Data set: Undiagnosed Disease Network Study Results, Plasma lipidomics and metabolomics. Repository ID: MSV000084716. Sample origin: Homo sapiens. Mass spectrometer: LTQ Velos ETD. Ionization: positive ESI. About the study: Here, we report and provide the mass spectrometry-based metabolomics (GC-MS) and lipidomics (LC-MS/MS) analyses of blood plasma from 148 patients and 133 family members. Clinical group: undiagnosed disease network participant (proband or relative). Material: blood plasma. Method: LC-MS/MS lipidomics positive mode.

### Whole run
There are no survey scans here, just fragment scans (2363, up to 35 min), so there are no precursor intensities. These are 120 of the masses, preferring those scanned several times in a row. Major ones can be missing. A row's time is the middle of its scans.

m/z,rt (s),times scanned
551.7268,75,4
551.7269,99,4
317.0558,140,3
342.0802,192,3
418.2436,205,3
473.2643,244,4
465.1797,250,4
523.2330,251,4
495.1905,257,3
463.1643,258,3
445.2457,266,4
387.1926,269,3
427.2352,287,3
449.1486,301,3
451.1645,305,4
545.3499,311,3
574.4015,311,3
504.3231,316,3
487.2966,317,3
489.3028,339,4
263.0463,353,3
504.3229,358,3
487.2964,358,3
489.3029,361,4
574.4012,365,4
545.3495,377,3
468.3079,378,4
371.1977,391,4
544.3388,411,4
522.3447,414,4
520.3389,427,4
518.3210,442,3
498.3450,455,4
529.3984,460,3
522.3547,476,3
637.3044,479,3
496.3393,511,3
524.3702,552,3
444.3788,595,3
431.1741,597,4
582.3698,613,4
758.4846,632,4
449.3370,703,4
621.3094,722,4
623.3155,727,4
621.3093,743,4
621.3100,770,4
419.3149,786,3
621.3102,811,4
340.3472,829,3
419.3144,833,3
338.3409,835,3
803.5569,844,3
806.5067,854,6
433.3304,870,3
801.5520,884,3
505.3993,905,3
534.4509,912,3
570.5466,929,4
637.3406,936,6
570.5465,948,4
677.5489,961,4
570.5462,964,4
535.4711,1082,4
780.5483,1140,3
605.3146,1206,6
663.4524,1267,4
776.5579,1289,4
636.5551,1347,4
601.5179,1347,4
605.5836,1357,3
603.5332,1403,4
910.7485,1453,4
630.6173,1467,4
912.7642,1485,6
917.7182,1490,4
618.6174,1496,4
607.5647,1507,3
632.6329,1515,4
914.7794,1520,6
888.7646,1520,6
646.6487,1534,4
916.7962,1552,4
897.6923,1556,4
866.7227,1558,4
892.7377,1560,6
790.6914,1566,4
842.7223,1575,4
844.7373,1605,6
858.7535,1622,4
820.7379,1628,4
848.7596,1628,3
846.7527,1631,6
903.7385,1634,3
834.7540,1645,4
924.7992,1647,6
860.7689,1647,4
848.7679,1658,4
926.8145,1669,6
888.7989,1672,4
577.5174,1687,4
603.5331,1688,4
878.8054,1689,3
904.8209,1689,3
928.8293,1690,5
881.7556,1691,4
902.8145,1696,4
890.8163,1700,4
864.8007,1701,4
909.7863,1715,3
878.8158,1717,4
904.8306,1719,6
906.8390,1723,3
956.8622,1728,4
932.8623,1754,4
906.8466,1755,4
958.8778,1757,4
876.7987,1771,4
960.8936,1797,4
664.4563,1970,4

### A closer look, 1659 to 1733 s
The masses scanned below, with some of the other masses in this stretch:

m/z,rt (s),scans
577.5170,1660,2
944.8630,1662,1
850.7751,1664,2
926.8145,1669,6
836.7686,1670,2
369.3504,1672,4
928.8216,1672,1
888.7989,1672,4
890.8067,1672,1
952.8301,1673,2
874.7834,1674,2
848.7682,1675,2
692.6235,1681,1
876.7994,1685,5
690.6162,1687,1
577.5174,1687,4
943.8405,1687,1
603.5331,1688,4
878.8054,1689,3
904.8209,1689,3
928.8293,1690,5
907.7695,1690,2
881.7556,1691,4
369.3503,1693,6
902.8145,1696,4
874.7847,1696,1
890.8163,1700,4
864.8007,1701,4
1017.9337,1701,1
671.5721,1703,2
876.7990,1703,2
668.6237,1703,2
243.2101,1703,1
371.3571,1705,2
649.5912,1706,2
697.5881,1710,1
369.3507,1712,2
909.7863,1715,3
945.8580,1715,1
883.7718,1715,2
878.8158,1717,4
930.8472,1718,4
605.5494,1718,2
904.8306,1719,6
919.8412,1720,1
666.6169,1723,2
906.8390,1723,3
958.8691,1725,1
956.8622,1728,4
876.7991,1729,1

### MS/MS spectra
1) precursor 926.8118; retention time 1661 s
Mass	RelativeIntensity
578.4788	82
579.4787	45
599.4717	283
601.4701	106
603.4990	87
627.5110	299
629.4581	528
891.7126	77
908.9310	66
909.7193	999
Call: The ion is C59H108NO6+. A better scan would help confirm this. Some main peaks are unassigned, so the spectrum may be mixed.

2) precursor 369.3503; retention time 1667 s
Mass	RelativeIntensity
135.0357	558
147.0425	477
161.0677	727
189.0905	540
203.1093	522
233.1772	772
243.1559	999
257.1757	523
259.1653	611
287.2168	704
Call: The ion is C27H45+. A better scan would help confirm this. Some main peaks are unassigned, so the spectrum may be mixed.

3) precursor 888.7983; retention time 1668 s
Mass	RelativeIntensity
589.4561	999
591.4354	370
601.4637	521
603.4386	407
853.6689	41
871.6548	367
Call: Tentative composition C56H106NO6+. A better scan would help confirm this. Some main peaks are unassigned, so the spectrum may be mixed.

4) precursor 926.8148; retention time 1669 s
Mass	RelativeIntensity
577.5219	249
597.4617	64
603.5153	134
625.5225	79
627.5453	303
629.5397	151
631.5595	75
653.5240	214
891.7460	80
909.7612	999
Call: The ion is C59H108NO6+. Some main peaks are unassigned, so the spectrum may be mixed.

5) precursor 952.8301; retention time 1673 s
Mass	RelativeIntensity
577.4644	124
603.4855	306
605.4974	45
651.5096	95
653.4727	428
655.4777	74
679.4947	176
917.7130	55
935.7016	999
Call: The ion is C61H110NO6+. A better scan would help confirm this. Some main peaks are unassigned, so the spectrum may be mixed.

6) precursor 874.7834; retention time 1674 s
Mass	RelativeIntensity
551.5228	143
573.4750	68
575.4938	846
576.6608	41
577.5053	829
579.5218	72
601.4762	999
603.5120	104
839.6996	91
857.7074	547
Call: The ion is C55H104NO6+.

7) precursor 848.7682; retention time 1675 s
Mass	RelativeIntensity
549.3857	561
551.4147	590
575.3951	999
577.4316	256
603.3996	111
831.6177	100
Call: The ion is C53H102NO6+. A better scan would help confirm this. Some main peaks are unassigned, so the spectrum may be mixed.

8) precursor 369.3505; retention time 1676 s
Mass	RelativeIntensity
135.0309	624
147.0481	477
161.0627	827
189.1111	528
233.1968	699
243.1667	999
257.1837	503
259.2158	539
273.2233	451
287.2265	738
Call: The ion is C27H45+. A better scan would help confirm this. Some main peaks are unassigned, so the spectrum may be mixed.

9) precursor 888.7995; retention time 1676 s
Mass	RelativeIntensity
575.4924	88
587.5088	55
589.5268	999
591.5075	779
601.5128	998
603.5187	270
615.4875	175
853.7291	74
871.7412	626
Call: Tentative composition C56H106NO6+. A better scan would help confirm this. Some main peaks are unassigned, so the spectrum may be mixed.

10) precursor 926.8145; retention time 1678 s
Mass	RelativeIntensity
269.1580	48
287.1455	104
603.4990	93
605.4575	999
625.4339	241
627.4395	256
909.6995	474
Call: Tentative composition C59H108NO6+. Some main peaks are unassigned, so the spectrum may be mixed.

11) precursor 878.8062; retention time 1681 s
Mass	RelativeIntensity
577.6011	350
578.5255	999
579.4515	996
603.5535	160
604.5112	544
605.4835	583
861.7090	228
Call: Tentative composition C55H106NO6+. What was isolated is the M+2 isotope of that ion.

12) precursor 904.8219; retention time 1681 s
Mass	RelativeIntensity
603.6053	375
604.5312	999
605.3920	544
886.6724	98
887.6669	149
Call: The ion is C57H108NO6+. Class: Glycerolipids. What was isolated is the M+2 isotope of that ion.

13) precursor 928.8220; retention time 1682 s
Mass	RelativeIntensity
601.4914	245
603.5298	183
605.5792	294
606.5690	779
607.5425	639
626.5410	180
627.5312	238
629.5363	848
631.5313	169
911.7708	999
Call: Tentative composition C59H108NO6+. What was isolated is the M+2 isotope of that ion.

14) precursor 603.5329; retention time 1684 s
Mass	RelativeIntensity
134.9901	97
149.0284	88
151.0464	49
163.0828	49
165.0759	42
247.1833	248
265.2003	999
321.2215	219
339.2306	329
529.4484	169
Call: Tentative composition C39H71O4+. A better scan would help confirm this. Some main peaks are unassigned, so the spectrum may be mixed.

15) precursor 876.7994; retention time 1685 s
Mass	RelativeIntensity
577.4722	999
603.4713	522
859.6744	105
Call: The ion is C55H106NO6+. Class: Glycerolipids. A better scan would help confirm this.
Fragment ions:
  577.4722 C35H63NO5+•

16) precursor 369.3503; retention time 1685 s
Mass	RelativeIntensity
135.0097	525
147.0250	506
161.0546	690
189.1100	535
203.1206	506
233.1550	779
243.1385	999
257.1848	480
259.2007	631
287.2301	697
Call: The ion is C27H45+. A better scan would help confirm this. Some main peaks are unassigned, so the spectrum may be mixed.

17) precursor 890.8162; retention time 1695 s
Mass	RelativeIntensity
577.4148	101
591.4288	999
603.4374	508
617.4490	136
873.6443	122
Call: The ion is C56H108NO6+. A better scan would help confirm this. Some main peaks are unassigned, so the spectrum may be mixed.

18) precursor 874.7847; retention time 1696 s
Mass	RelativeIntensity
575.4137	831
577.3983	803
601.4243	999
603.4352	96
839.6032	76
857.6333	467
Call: Tentative composition C55H104NO6+. A better scan would help confirm this. Some main peaks are unassigned, so the spectrum may be mixed.

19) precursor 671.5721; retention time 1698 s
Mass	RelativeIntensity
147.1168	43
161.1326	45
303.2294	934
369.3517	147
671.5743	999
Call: Level 3: C45H76O2 | [M+Na]+ | CE 18:2 or isomer.
Fragment ions:
  671.5743 precursor
  369.3517 C27H45+
  303.2294 C18H32NaO2+
  161.1326 C12H17+

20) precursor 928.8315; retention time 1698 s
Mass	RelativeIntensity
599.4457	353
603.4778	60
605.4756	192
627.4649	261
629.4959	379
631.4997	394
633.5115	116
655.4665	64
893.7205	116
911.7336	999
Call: Tentative composition C59H110NO6+. Some main peaks are unassigned, so the spectrum may be mixed.

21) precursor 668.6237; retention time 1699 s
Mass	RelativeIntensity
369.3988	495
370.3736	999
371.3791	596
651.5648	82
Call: Tentative composition C45H80NO2+. What was isolated is the M+2 isotope of that ion.

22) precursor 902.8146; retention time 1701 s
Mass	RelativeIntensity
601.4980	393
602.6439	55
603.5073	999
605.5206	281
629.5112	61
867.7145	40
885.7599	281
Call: Tentative composition C57H108NO6+. A better scan would help confirm this. Some main peaks are unassigned, so the spectrum may be mixed.

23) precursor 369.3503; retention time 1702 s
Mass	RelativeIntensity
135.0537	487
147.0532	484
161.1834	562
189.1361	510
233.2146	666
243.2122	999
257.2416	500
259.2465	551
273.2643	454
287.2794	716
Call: Tentative composition C27H45+. A better scan would help confirm this. Some main peaks are unassigned, so the spectrum may be mixed.

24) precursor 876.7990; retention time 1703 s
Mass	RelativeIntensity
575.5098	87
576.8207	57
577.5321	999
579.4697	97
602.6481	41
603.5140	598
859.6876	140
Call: Tentative composition C55H106NO6+.

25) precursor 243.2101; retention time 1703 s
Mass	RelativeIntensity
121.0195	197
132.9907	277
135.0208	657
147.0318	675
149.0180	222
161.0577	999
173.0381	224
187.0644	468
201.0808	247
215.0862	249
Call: The ion is C18H27+. A better scan would help confirm this. Some main peaks are unassigned, so the spectrum may be mixed.

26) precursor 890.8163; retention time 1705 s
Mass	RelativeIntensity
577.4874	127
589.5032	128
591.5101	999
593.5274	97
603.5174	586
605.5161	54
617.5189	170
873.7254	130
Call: The ion is C56H108NO6+. A better scan would help confirm this. Some main peaks are unassigned, so the spectrum may be mixed.

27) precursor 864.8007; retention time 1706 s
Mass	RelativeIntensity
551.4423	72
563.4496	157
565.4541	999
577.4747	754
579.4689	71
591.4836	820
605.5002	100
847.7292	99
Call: The ion is C54H106NO6+. A better scan would help confirm this. Some main peaks are unassigned, so the spectrum may be mixed.

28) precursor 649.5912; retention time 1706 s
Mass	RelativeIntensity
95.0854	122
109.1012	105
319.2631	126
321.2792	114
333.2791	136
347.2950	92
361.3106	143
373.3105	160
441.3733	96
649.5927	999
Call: Comes out with scan 19, and the two masses fit one molecule, C45H76O2, as [M+Na]+ there and [M+H]+ here. The ion is then C45H77O2+.
Fragment ions:
  649.5927 precursor
  441.3733 C30H49O2+
  373.3105 C25H41O2+
  361.3106 C24H41O2+
  347.2950 C23H39O2+
  333.2791 C22H37O2+
  321.2792 C21H37O2+
  319.2631 C21H35O2+
  109.1012 C8H13+
  95.0854 C7H11+

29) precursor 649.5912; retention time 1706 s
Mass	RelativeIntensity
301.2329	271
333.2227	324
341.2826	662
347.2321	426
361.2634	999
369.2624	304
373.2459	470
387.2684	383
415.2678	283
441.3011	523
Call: Comes out with scan 19, and the two masses fit one molecule, C45H76O2, as [M+Na]+ there and [M+H]+ here. That would make the ion C45H77O2+.

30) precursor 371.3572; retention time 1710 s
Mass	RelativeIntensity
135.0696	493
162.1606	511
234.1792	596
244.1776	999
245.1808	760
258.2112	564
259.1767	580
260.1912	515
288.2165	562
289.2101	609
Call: Tentative composition C27H45+. What was isolated is the M+2 isotope of that ion.

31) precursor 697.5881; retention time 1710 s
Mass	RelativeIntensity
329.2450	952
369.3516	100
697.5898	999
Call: C47H78NaO2+; most likely C47H78O2 as [M+Na]+. No structure assigned. Class: Steroids and steroid derivatives.
Fragment ions:
  697.5898 precursor
  369.3516 C27H45+
  329.2450 C20H34NaO2+

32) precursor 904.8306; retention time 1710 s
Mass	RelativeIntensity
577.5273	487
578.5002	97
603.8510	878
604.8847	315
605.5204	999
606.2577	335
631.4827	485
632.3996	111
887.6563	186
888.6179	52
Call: Tentative composition C57H110NO6+. Some main peaks are unassigned, so the spectrum may be mixed.

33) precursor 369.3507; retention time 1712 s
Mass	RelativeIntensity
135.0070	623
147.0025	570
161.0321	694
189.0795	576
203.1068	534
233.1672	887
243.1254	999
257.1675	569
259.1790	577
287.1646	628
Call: The ion is C27H45+. A better scan would help confirm this. Some main peaks are unassigned, so the spectrum may be mixed.

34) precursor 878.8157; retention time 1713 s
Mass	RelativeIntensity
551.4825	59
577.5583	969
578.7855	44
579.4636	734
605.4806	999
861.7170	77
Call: Tentative composition C55H108NO6+. Some main peaks are unassigned, so the spectrum may be mixed.

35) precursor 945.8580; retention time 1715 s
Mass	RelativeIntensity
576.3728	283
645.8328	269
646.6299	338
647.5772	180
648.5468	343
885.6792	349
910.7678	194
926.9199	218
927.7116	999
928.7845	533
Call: Tentative composition C59H113N2O6+. Another ion of the same compound would help confirm this. Some main peaks are unassigned, so the spectrum may be mixed.

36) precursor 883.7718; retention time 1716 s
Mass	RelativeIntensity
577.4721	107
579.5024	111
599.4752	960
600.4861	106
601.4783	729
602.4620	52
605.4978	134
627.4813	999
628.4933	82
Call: The ion is C55H104NaO6+. A better scan would help confirm this.

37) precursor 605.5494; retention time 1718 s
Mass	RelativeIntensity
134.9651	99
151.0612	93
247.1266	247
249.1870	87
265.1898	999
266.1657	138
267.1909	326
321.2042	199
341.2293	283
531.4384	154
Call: Tentative composition C39H73O4+.

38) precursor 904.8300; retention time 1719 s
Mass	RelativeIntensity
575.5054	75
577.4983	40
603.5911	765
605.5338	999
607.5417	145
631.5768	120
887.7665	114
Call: The ion is C57H110NO6+. A better scan would help confirm this.

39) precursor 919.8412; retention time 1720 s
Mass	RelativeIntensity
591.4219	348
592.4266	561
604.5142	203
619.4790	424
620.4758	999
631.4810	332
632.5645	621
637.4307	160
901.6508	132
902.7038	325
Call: Tentative composition C57H111N2O6+. Another ion of the same compound would help confirm this. Some main peaks are unassigned, so the spectrum may be mixed.

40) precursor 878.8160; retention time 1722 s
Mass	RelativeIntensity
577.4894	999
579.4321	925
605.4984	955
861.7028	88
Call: Tentative composition C55H108NO6+. Some main peaks are unassigned, so the spectrum may be mixed.

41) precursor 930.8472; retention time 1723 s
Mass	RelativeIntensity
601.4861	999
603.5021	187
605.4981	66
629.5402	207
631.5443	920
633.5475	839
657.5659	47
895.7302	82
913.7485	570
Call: The ion is C59H112NO6+. Some main peaks are unassigned, so the spectrum may be mixed.

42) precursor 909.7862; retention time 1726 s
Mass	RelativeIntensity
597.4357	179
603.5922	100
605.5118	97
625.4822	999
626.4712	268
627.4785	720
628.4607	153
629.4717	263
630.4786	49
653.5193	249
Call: The ion is C57H106NaO6+. A better scan would help confirm this.

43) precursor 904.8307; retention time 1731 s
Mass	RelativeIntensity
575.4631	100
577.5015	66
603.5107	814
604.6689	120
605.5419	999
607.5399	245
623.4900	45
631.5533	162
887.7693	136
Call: The ion is C57H110NO6+.

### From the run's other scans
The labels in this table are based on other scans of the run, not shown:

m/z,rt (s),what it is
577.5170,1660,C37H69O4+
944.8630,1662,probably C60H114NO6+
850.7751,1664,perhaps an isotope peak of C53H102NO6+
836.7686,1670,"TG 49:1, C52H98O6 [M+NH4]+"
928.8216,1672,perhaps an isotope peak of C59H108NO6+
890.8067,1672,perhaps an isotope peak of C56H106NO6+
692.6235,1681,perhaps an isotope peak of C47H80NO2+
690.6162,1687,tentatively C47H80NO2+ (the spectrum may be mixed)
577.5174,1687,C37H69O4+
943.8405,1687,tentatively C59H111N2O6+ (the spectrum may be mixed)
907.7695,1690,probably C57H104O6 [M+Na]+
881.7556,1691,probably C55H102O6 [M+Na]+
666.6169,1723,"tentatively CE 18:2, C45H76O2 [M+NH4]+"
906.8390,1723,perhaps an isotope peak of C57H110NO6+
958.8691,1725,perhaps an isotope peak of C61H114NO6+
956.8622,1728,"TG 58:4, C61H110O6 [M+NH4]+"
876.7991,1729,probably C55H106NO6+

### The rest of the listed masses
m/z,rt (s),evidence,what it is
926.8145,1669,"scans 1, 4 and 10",probably C59H108NO6+ (the spectrum may be mixed)
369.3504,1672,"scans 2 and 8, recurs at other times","probably C27H45+ (the spectrum may be mixed) (perhaps background, or a peak's tail)"
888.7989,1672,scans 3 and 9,tentatively C56H106NO6+ (the spectrum may be mixed)
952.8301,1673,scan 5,probably C61H110NO6+ (the spectrum may be mixed)
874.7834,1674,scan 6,probably C55H104NO6+
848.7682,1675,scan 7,probably C53H102NO6+ (the spectrum may be mixed)
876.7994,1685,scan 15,probably C55H106NO6+
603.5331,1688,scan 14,tentatively C39H71O4+ (the spectrum may be mixed)
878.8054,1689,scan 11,perhaps an isotope peak of C55H106NO6+
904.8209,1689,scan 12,perhaps an isotope peak of C57H108NO6+
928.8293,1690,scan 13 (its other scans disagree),perhaps an isotope peak of C59H108NO6+
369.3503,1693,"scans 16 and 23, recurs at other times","probably C27H45+ (the spectrum may be mixed) (perhaps background, or a peak's tail)"
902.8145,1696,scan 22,tentatively C57H108NO6+ (the spectrum may be mixed)
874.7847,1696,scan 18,tentatively C55H104NO6+ (the spectrum may be mixed)
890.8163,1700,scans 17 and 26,probably C56H108NO6+ (the spectrum may be mixed)
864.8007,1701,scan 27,probably C54H106NO6+ (the spectrum may be mixed)
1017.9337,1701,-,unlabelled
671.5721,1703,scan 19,"tentatively CE 18:2 or an isomer, C45H76O2 [M+Na]+"
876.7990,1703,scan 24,tentatively C55H106NO6+
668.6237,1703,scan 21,perhaps an isotope peak of C45H80NO2+
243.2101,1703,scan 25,probably C18H27+ (the spectrum may be mixed)
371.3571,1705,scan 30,perhaps an isotope peak of C27H45+
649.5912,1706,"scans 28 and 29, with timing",probably [M+H]+ of the molecule that gives 671.5721 (tentatively CE 18:2 or an isomer)
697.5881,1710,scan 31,probably C47H78O2 [M+Na]+
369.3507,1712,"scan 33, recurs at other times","probably C27H45+ (the spectrum may be mixed) (perhaps background, or a peak's tail)"
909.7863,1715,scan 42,probably C57H106NaO6+
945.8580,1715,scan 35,tentatively C59H113N2O6+ (the spectrum may be mixed)
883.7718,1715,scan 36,probably C55H104NaO6+
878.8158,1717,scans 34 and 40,tentatively C55H108NO6+ (the spectrum may be mixed)
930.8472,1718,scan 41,probably C59H112NO6+ (the spectrum may be mixed)
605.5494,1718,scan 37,tentatively C39H73O4+
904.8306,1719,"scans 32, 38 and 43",tentatively C57H110NO6+ (the spectrum may be mixed)
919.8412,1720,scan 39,tentatively C57H111N2O6+ (the spectrum may be mixed)

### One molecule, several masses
- At 1703 s, 2 masses probably come from one molecule, tentatively CE 18:2 or an isomer (C45H76O2): 671.5721 [M+Na]+ and 649.5912 [M+H]+.